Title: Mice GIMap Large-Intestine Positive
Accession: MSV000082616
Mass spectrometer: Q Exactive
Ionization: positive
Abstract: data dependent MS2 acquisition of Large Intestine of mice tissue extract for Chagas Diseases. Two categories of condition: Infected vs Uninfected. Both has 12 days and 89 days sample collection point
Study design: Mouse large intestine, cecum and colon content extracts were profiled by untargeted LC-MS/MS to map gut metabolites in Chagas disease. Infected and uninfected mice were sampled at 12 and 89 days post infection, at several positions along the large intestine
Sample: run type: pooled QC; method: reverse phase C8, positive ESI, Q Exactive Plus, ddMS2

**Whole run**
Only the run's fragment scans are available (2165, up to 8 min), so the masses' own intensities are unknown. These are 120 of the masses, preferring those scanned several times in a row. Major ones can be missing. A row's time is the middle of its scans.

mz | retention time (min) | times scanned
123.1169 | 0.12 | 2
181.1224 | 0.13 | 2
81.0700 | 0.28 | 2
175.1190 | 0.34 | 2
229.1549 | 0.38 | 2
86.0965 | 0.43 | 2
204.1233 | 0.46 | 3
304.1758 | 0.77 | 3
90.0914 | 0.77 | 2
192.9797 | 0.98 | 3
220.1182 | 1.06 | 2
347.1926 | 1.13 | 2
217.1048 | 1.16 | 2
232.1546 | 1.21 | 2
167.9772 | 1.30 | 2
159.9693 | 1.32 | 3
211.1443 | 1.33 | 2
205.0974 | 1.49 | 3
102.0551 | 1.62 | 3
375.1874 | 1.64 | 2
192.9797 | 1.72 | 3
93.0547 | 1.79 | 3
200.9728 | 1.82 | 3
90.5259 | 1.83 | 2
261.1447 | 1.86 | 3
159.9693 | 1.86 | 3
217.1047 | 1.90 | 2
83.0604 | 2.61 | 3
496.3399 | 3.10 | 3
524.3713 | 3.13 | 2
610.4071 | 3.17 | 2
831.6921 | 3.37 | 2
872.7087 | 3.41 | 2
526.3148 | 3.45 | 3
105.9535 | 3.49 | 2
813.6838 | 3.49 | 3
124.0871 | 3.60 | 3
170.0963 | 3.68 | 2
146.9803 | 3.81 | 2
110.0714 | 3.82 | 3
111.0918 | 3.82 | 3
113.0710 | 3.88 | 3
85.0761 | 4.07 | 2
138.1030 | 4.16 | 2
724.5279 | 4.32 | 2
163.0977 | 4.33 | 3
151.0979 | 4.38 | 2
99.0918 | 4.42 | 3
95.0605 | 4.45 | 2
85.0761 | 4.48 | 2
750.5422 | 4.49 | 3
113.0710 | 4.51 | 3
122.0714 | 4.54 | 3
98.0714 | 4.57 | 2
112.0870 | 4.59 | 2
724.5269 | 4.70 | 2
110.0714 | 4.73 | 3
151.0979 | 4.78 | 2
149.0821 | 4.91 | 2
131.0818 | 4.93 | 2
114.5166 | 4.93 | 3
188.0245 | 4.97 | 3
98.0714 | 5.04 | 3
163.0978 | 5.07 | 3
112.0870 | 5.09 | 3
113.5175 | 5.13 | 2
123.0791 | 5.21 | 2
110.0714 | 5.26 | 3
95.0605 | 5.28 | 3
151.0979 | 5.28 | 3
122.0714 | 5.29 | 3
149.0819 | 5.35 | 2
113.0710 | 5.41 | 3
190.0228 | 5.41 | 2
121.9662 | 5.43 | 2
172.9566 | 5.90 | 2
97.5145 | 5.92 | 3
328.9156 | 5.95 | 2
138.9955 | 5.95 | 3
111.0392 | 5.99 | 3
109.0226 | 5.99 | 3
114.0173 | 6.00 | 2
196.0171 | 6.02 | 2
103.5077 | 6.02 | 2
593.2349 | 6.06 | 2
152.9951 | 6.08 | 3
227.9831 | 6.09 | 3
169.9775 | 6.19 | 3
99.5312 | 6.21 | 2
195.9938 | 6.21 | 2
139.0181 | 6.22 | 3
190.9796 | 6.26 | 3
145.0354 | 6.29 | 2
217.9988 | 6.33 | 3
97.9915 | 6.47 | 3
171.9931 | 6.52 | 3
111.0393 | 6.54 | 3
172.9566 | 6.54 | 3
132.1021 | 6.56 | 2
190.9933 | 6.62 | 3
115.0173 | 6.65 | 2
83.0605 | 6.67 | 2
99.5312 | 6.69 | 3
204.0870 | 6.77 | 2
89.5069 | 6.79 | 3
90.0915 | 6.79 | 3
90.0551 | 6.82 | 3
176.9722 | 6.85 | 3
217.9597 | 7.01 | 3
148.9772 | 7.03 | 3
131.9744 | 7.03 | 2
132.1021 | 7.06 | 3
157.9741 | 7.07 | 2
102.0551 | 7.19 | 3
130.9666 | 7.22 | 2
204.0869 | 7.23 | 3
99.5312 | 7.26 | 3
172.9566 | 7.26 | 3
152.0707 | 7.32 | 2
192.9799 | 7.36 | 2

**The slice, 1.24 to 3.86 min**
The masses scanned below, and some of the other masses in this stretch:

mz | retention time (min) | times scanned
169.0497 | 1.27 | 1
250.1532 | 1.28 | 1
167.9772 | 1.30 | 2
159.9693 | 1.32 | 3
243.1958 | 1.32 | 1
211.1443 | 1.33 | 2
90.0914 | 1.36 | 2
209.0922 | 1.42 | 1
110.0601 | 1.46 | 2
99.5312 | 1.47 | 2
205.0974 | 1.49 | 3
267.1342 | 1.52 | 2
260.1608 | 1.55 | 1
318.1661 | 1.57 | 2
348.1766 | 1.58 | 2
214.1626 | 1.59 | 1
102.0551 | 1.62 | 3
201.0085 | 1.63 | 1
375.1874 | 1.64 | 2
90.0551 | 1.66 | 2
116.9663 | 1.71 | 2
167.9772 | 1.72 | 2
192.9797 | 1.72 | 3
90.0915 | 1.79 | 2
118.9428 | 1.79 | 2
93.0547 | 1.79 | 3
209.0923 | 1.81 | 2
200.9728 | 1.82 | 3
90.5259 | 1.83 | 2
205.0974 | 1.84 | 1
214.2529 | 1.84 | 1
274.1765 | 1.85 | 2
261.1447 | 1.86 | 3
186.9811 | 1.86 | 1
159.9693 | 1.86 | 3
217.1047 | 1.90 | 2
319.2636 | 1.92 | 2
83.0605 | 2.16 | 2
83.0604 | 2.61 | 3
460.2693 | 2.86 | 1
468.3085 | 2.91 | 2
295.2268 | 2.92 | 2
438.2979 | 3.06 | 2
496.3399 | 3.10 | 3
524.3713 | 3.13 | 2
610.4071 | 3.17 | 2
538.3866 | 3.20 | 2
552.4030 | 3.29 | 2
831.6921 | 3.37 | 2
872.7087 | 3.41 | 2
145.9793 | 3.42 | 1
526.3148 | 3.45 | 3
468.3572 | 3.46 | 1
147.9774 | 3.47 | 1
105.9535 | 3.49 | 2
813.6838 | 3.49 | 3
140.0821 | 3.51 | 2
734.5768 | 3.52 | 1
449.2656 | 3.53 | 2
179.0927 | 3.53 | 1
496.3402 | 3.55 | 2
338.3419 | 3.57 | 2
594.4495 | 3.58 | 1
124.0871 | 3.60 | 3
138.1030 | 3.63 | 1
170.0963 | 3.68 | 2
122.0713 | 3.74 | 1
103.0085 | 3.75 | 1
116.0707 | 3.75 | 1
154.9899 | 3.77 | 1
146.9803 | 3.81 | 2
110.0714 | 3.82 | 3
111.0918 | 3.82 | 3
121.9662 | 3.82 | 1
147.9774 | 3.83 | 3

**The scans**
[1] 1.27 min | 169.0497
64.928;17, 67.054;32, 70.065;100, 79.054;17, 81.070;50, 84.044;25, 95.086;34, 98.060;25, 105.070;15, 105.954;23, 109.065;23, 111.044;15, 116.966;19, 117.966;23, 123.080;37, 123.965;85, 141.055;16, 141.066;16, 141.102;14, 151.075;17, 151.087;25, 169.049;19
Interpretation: Mass differences fit CO to 141.055. By mass alone: 141.055 C7H9O3+, 111.044 C6H7O2+, 109.065 C7H9O+, 81.070 C6H9+, 79.054 C6H7+, 67.054 C5H7+.

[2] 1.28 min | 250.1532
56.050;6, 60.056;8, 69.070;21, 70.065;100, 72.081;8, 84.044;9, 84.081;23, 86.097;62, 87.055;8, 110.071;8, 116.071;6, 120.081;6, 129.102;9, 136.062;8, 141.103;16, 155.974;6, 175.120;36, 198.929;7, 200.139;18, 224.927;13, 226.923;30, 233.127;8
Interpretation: By mass alone: 141.103 C7H13N2O+, 129.102 C6H13N2O+, 120.081 C8H10N+, 116.071 C5H10NO2+, 110.071 C5H8N3+, 87.055 C3H7N2O+, 86.097 C5H12N+, 84.081 C5H10N+, 84.044 C4H6NO+, 72.081 C4H10N+, 70.065 C4H8N+, 69.070 C5H9+, 56.050 C3H6N+. Often a marker: 86.097 (leucine or isoleucine immonium), 84.081 (lysine or pipecolate immonium), 70.065 (proline immonium); isomers are possible.

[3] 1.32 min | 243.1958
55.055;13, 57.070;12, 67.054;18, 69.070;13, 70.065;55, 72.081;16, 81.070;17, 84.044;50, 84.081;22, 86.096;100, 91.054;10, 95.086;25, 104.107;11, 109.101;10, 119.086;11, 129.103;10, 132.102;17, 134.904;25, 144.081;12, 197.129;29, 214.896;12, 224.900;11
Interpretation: By mass alone: 109.101 C8H13+, 95.086 C7H11+, 81.070 C6H9+, 69.070 C5H9+, 67.054 C5H7+, 57.070 C4H9+, 55.055 C4H7+.

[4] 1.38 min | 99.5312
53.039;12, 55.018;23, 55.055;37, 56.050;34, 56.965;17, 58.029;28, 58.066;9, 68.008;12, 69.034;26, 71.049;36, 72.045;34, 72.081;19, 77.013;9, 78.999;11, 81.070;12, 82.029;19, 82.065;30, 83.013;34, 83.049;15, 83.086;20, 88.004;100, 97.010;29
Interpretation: No confident match or formula.

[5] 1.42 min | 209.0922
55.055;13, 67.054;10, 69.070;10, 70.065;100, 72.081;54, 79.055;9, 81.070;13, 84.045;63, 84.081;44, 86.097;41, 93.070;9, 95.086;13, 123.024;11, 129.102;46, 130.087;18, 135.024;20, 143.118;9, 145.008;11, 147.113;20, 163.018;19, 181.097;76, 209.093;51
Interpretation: The ion is C10H13N2O3+.
Structure candidates, most likely first: Cyclo(Pro-Glu), O=C(O)CCC1NC(=O)C2CCCN2C1=O as [M+H-H2O]+ (0.12); 1,7-diazatricyclo[7.3.0.03,7]dodecane-2,6,8-trione, O=C1C2CCC(=O)N2C(=O)C2CCCN12 as [M+H]+ (0.07); PyroGlu-Pro, O=C1CCC(C(=O)N2CCCC2C(=O)O)N1 as [M+H-H2O]+ (0.06); something else (0.75)
Fragment ions: m/z 209.093 C10H13N2O3+ precursor; m/z 181.097 C9H13N2O2+ (CO lost); m/z 95.086 C7H11+; m/z 93.070 C7H9+; m/z 84.081 C5H10N+; m/z 84.045 C4H6NO+; m/z 81.070 C6H9+; m/z 79.055 C6H7+; m/z 72.081 C4H10N+; m/z 70.065 C4H8N+; m/z 69.070 C5H9+; m/z 67.054 C5H7+; m/z 55.055 C4H7+

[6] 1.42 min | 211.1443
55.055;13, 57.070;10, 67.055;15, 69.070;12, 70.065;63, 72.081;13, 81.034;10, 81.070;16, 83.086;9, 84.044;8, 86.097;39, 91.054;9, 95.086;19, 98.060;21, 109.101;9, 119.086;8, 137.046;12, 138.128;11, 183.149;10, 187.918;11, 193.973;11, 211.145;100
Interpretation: Ion C11H19N2O2+, likely [M+H]+ of C11H18N2O2; structure open.
Structure candidates for C11H18N2O2 [M+H]+, most likely first: Cyclo(proline-leucine), CC(C)CC1NC(=O)C2CCCN2C1=O (0.48); something else (0.52)
Fragment ions: m/z 211.145 C11H19N2O2+ precursor; m/z 183.149 C10H19N2O+ (CO lost); m/z 138.128 C9H16N+ (C2H3NO2 lost); m/z 119.086 C9H11+ (C2H8N2O2 lost); m/z 109.101 C8H13+; m/z 98.060 C5H8NO+; m/z 95.086 C7H11+; m/z 91.054 C7H7+; m/z 86.097 C5H12N+; m/z 84.044 C4H6NO+; m/z 83.086 C6H11+; m/z 81.070 C6H9+; m/z 81.034 C5H5O+; m/z 72.081 C4H10N+; m/z 70.065 C4H8N+; m/z 69.070 C5H9+; m/z 67.055 C5H7+; m/z 57.070 C4H9+; m/z 55.055 C4H7+

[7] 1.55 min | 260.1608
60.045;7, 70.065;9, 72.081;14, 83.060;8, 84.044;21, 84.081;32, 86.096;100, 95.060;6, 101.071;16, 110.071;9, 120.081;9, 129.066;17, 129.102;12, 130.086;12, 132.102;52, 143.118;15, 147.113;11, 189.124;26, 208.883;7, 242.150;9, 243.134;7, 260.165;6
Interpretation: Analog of Gly-Ile (CCC(C)C(NC(=O)CN)C(=O)O); mass difference +71.0371, +C3H5NO. Formula C11H21N3O4, [M+H]+. The scaffold is a hypothesis.
Fragment ions: m/z 243.134 C11H19N2O4+ (NH3 lost); m/z 242.150 C11H20N3O3+ (H2O lost); m/z 189.124 C8H17N2O3+ (C3H5NO lost); m/z 147.113 C6H15N2O2+; m/z 143.118 C7H15N2O+; m/z 132.102 C6H14NO2+; m/z 130.086 C6H12NO2+; m/z 129.102 C6H13N2O+; m/z 120.081 C8H10N+; m/z 110.071 C5H8N3+; m/z 86.096 C5H12N+; m/z 84.081 C5H10N+; m/z 84.044 C4H6NO+; m/z 72.081 C4H10N+; m/z 70.065 C4H8N+; m/z 60.045 C2H6NO+

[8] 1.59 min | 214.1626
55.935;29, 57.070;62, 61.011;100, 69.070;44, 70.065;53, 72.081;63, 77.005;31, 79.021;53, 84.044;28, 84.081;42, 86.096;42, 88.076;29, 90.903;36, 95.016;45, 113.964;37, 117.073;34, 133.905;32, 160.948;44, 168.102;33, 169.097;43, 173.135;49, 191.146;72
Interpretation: Tentative composition C12H24NS+. This spectrum alone may not be enough to confirm it.

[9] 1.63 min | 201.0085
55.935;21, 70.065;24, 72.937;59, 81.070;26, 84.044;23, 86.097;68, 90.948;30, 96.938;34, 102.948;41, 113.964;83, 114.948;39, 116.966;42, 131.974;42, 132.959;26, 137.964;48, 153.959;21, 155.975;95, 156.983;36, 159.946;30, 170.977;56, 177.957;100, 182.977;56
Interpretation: Likely inorganic or metal-containing ion.

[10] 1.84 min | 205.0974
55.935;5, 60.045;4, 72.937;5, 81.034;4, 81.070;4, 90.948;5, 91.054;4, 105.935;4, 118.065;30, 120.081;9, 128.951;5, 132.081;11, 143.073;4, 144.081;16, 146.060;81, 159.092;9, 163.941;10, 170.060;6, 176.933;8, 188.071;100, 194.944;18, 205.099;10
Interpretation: Ion C11H13N2O2+, likely [M+H]+ of C11H12N2O2; structure open.
Structure candidates for C11H12N2O2 [M+H]+, most likely first: Tryptophan, NC(Cc1c[nH]c2ccccc12)C(=O)O (0.34); something else (0.66)
Fragment ions: m/z 205.099 C11H13N2O2+ precursor; m/z 188.071 C11H10NO2+ (NH3 lost); m/z 170.060 C11H8NO+ (H2O + NH3 lost); m/z 159.092 C10H11N2+ (CH2O2 lost); m/z 146.060 C9H8NO+ (C2H5NO lost); m/z 144.081 C10H10N+ (CH3NO2 lost); m/z 132.081 C9H10N+ (C2H3NO2 lost); m/z 120.081 C8H10N+ (C3H3NO2 lost); m/z 118.065 C8H8N+ (C3H5NO2 lost); m/z 91.054 C7H7+; m/z 81.034 C5H5O+; m/z 60.045 C2H6NO+

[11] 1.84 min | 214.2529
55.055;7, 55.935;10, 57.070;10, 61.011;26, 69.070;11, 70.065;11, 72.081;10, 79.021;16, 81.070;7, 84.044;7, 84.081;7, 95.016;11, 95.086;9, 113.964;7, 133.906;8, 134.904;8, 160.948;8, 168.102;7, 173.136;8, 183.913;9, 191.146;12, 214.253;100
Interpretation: Tentative composition C14H32N+.

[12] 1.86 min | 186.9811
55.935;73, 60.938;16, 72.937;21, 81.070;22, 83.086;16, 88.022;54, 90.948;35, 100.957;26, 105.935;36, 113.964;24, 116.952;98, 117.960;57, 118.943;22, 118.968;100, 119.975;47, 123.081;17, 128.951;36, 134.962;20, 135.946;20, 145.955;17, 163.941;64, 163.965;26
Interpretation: Likely inorganic or metal-containing ion.

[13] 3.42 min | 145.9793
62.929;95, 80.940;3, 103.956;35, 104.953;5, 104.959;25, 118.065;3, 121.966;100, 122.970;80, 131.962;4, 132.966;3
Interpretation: Likely inorganic or metal-containing ion.

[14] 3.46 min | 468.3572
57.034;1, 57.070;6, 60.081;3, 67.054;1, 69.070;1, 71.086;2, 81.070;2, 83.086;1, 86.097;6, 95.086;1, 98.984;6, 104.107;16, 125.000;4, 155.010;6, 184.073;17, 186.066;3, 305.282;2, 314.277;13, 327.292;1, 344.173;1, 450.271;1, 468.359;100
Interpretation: By mass alone: 104.107 C5H14NO+, 95.086 C7H11+, 86.097 C5H12N+, 83.086 C6H11+, 81.070 C6H9+, 71.086 C5H11+, 69.070 C5H9+, 67.054 C5H7+, 60.081 C3H10N+, 57.070 C4H9+, 57.034 C3H5O+. Often a marker: 104.107 (choline); isomers are possible.

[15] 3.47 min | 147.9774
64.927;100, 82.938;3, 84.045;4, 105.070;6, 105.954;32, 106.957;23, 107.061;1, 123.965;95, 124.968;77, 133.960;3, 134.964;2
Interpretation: Likely inorganic or metal-containing ion.

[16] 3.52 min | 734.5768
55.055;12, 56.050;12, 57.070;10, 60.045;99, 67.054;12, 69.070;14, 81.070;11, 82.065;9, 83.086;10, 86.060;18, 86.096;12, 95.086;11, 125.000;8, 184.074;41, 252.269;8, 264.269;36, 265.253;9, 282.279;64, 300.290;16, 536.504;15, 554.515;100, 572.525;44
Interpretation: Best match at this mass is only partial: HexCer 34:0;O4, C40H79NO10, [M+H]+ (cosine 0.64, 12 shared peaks). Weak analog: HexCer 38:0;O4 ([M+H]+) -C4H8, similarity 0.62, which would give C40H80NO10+. Candidate ion formulas, none certain: C40H80NO10+ 0.59. Assuming C40H80NO10+: fragment formulas: 572.525 C34H70NO5+, 554.515 C34H68NO4+, 536.504 C34H66NO3+, 300.290 C18H38NO2+, 282.279 C18H36NO+, 265.253 C18H33O+, 264.269 C18H34N+, 252.269 C17H34N+, 95.086 C7H11+, 86.096 C5H12N+, 86.060 C4H8NO+, 83.086 C6H11+, 82.065 C5H8N+, 81.070 C6H9+, 69.070 C5H9+, 67.054 C5H7+, 60.045 C2H6NO+, 57.070 C4H9+, 56.050 C3H6N+, 55.055 C4H7+. Mass differences fit C6H10O5 to 572.525, C6H12O6 to 554.515.

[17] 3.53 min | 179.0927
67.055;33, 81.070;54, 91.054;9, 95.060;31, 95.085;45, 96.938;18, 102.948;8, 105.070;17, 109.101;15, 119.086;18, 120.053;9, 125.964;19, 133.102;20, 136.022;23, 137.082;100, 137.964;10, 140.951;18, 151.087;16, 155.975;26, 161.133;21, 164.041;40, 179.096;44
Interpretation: Tentative composition C8H11N4O+.
Fragment ions: m/z 137.082 C6H9N4+ (C2H2O lost); m/z 95.060 C5H7N2+ (C3H4N2O lost); m/z 81.070 C6H9+ (C2H2N4O lost); m/z 67.055 C5H7+

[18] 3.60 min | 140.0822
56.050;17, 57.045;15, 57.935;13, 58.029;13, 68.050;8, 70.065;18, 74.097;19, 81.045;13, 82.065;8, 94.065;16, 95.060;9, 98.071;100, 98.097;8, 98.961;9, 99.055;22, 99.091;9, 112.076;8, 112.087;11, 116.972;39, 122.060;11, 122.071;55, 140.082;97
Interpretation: Ion C6H10N3O+, likely [M+H]+ of C6H9N3O; structure open.
Fragment ions: m/z 140.082 C6H10N3O+ precursor; m/z 122.071 C6H8N3+ (H2O lost); m/z 112.087 C5H10N3+ (CO lost); m/z 99.055 C4H7N2O+ (C2H3N lost); m/z 98.071 C4H8N3+ (C2H2O lost); m/z 95.060 C5H7N2+ (CH3NO lost); m/z 82.065 C5H8N+ (CH2N2O lost); m/z 81.045 C4H5N2+ (C2H5NO lost); m/z 70.065 C4H8N+ (C2H2N2O lost); m/z 68.050 C4H6N+ (C2H4N2O lost); m/z 58.029 C2H4NO+ (C4H6N2 lost); m/z 57.045 C2H5N2+ (C4H5NO lost); m/z 56.050 C3H6N+ (C3H4N2O lost)

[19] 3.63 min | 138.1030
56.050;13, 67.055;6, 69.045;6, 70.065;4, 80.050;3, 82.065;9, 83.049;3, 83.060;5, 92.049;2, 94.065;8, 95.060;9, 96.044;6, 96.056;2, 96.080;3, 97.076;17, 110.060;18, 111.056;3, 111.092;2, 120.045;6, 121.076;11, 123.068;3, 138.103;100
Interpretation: Tentative composition C7H12N3+.
Fragment ions: m/z 138.103 C7H12N3+ precursor; m/z 121.076 C7H9N2+ (NH3 lost); m/z 111.092 C6H11N2+ (HCN lost); m/z 97.076 C5H9N2+ (C2H3N lost); m/z 96.080 C6H10N+ (CH2N2 lost); m/z 96.056 C4H6N3+ (C3H6 lost); m/z 95.060 C5H7N2+ (C2H5N lost); m/z 94.065 C6H8N+ (CH4N2 lost); m/z 92.049 C6H6N+ (CH6N2 lost); m/z 83.060 C4H7N2+ (C3H5N lost); m/z 82.065 C5H8N+ (C2H4N2 lost); m/z 80.050 C5H6N+ (C2H6N2 lost); m/z 70.065 C4H8N+ (C3H4N2 lost); m/z 69.045 C3H5N2+ (C4H7N lost); m/z 67.055 C5H7+ (C2H5N3 lost); m/z 56.050 C3H6N+ (C4H6N2 lost)

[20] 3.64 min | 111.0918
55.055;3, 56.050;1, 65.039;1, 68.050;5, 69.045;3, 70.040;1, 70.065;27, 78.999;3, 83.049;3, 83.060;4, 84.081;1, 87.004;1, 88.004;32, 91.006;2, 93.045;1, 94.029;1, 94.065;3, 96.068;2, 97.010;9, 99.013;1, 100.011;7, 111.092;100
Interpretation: The ion is C6H11N2+.

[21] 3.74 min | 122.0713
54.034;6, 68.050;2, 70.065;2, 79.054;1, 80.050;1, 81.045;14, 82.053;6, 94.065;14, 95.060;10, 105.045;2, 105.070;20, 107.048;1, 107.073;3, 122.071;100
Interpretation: The ion is C6H8N3+.
Fragment ions: m/z 122.071 C6H8N3+ precursor; m/z 105.045 C6H5N2+ (NH3 lost); m/z 95.060 C5H7N2+ (HCN lost); m/z 81.045 C4H5N2+ (C2H3N lost); m/z 80.050 C5H6N+ (CH2N2 lost); m/z 68.050 C4H6N+ (C2H2N2 lost); m/z 54.034 C3H4N+ (C3H4N2 lost)

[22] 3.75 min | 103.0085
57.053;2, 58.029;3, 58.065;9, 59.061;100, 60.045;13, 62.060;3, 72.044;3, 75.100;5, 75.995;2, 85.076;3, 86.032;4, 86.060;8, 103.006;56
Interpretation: No annotation.

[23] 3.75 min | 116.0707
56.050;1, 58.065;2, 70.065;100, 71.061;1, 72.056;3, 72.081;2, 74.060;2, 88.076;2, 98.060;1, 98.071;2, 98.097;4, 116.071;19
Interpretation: [M+H]+ of C5H9NO2, probably Proline, O=C(O)C1CCCN1.
Structure candidates for C5H9NO2 [M+H]+, most likely first: Proline, O=C(O)C1CCCN1 (0.81); something else (0.19)
Fragment ions: m/z 116.071 C5H10NO2+ precursor; m/z 70.065 C4H8N+ pyrrolinium (proline/pyrrolidine immonium)

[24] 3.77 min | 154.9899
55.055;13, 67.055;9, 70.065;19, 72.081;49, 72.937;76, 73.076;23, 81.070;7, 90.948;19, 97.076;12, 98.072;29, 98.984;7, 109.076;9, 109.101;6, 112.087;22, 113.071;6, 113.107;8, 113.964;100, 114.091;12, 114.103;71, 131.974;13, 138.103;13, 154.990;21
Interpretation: Probably not a sample metabolite as such: iron adduct ion, FeC4H7N2O+. A better scan would help confirm this.

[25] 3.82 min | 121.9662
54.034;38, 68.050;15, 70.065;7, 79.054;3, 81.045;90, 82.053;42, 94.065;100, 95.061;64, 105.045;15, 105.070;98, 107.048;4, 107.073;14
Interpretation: Not annotated.

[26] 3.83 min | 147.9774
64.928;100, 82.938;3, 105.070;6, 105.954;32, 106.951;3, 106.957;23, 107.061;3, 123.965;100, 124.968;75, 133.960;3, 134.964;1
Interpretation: Likely inorganic or metal-containing ion.

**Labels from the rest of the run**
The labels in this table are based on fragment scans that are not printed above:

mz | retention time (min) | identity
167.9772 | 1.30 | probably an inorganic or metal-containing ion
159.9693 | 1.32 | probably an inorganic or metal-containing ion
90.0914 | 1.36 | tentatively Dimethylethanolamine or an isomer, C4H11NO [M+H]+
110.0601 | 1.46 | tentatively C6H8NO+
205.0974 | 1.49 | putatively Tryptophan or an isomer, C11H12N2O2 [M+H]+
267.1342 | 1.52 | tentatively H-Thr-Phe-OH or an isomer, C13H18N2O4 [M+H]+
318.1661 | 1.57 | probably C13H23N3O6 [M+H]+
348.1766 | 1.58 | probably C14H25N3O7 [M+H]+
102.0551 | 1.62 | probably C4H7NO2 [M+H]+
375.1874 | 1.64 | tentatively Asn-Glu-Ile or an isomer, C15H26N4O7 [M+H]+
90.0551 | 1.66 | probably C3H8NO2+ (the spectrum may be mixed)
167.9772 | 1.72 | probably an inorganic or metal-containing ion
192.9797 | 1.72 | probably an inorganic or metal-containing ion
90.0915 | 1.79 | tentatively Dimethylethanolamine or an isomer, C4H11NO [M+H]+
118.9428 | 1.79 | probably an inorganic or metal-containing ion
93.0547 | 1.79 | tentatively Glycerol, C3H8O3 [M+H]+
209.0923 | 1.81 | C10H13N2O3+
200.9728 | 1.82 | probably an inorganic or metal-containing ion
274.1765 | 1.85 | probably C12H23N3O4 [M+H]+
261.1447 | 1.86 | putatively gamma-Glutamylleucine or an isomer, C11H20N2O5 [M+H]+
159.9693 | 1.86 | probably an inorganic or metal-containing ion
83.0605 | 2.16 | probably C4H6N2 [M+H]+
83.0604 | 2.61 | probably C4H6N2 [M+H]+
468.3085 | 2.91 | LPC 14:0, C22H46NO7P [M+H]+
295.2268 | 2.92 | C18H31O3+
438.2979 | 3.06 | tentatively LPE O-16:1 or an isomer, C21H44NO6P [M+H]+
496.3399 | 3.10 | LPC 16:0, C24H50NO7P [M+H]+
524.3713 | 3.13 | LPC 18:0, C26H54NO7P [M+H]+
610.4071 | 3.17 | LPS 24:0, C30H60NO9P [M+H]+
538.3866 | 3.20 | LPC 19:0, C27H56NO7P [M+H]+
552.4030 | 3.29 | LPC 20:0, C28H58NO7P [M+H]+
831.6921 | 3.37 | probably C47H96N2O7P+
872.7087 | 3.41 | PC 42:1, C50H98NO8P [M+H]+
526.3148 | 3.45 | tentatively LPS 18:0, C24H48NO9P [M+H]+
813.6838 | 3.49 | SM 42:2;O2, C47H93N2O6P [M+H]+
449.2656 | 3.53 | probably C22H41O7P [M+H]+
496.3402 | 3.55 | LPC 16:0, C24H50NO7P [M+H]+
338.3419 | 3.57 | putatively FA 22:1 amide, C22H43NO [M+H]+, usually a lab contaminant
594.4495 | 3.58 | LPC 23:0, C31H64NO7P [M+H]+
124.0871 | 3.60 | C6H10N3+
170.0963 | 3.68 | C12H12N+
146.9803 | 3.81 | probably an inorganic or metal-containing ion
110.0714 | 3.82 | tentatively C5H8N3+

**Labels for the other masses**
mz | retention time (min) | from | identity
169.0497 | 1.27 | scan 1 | unassigned
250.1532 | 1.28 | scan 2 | unassigned
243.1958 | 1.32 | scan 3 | unassigned
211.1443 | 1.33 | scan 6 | probably C11H18N2O2 [M+H]+
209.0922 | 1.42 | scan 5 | C10H13N2O3+
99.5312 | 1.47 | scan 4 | unassigned
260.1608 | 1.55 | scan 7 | probably C11H21N3O4 [M+H]+
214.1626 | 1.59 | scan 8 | tentatively C12H24NS+
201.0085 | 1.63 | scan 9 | probably an inorganic or metal-containing ion
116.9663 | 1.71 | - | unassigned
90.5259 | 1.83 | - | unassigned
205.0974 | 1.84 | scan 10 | probably C11H12N2O2 [M+H]+
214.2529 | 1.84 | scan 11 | tentatively C14H32N+
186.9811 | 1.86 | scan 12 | probably an inorganic or metal-containing ion
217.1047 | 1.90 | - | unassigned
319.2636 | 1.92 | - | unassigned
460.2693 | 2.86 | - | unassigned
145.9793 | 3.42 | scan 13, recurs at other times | probably an inorganic or metal-containing ion (perhaps background, or a peak's tail)
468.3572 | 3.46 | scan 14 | unassigned
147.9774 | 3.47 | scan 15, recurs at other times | probably an inorganic or metal-containing ion (perhaps background, or a peak's tail)
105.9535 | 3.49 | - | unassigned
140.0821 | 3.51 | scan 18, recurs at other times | probably C6H9N3O [M+H]+ (perhaps background, or a peak's tail)
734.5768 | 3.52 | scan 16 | unassigned
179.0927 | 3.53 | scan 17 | tentatively C8H11N4O+
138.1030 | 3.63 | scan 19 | tentatively C7H12N3+
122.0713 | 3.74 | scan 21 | C6H8N3+
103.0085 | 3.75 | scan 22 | unassigned
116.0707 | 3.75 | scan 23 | likely Proline, C5H9NO2 [M+H]+
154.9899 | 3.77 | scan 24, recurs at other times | probably an iron adduct ion (perhaps background, or a peak's tail)
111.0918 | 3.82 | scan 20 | probably C6H11N2+
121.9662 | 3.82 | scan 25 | unassigned
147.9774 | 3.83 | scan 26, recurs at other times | probably an inorganic or metal-containing ion (perhaps background, or a peak's tail)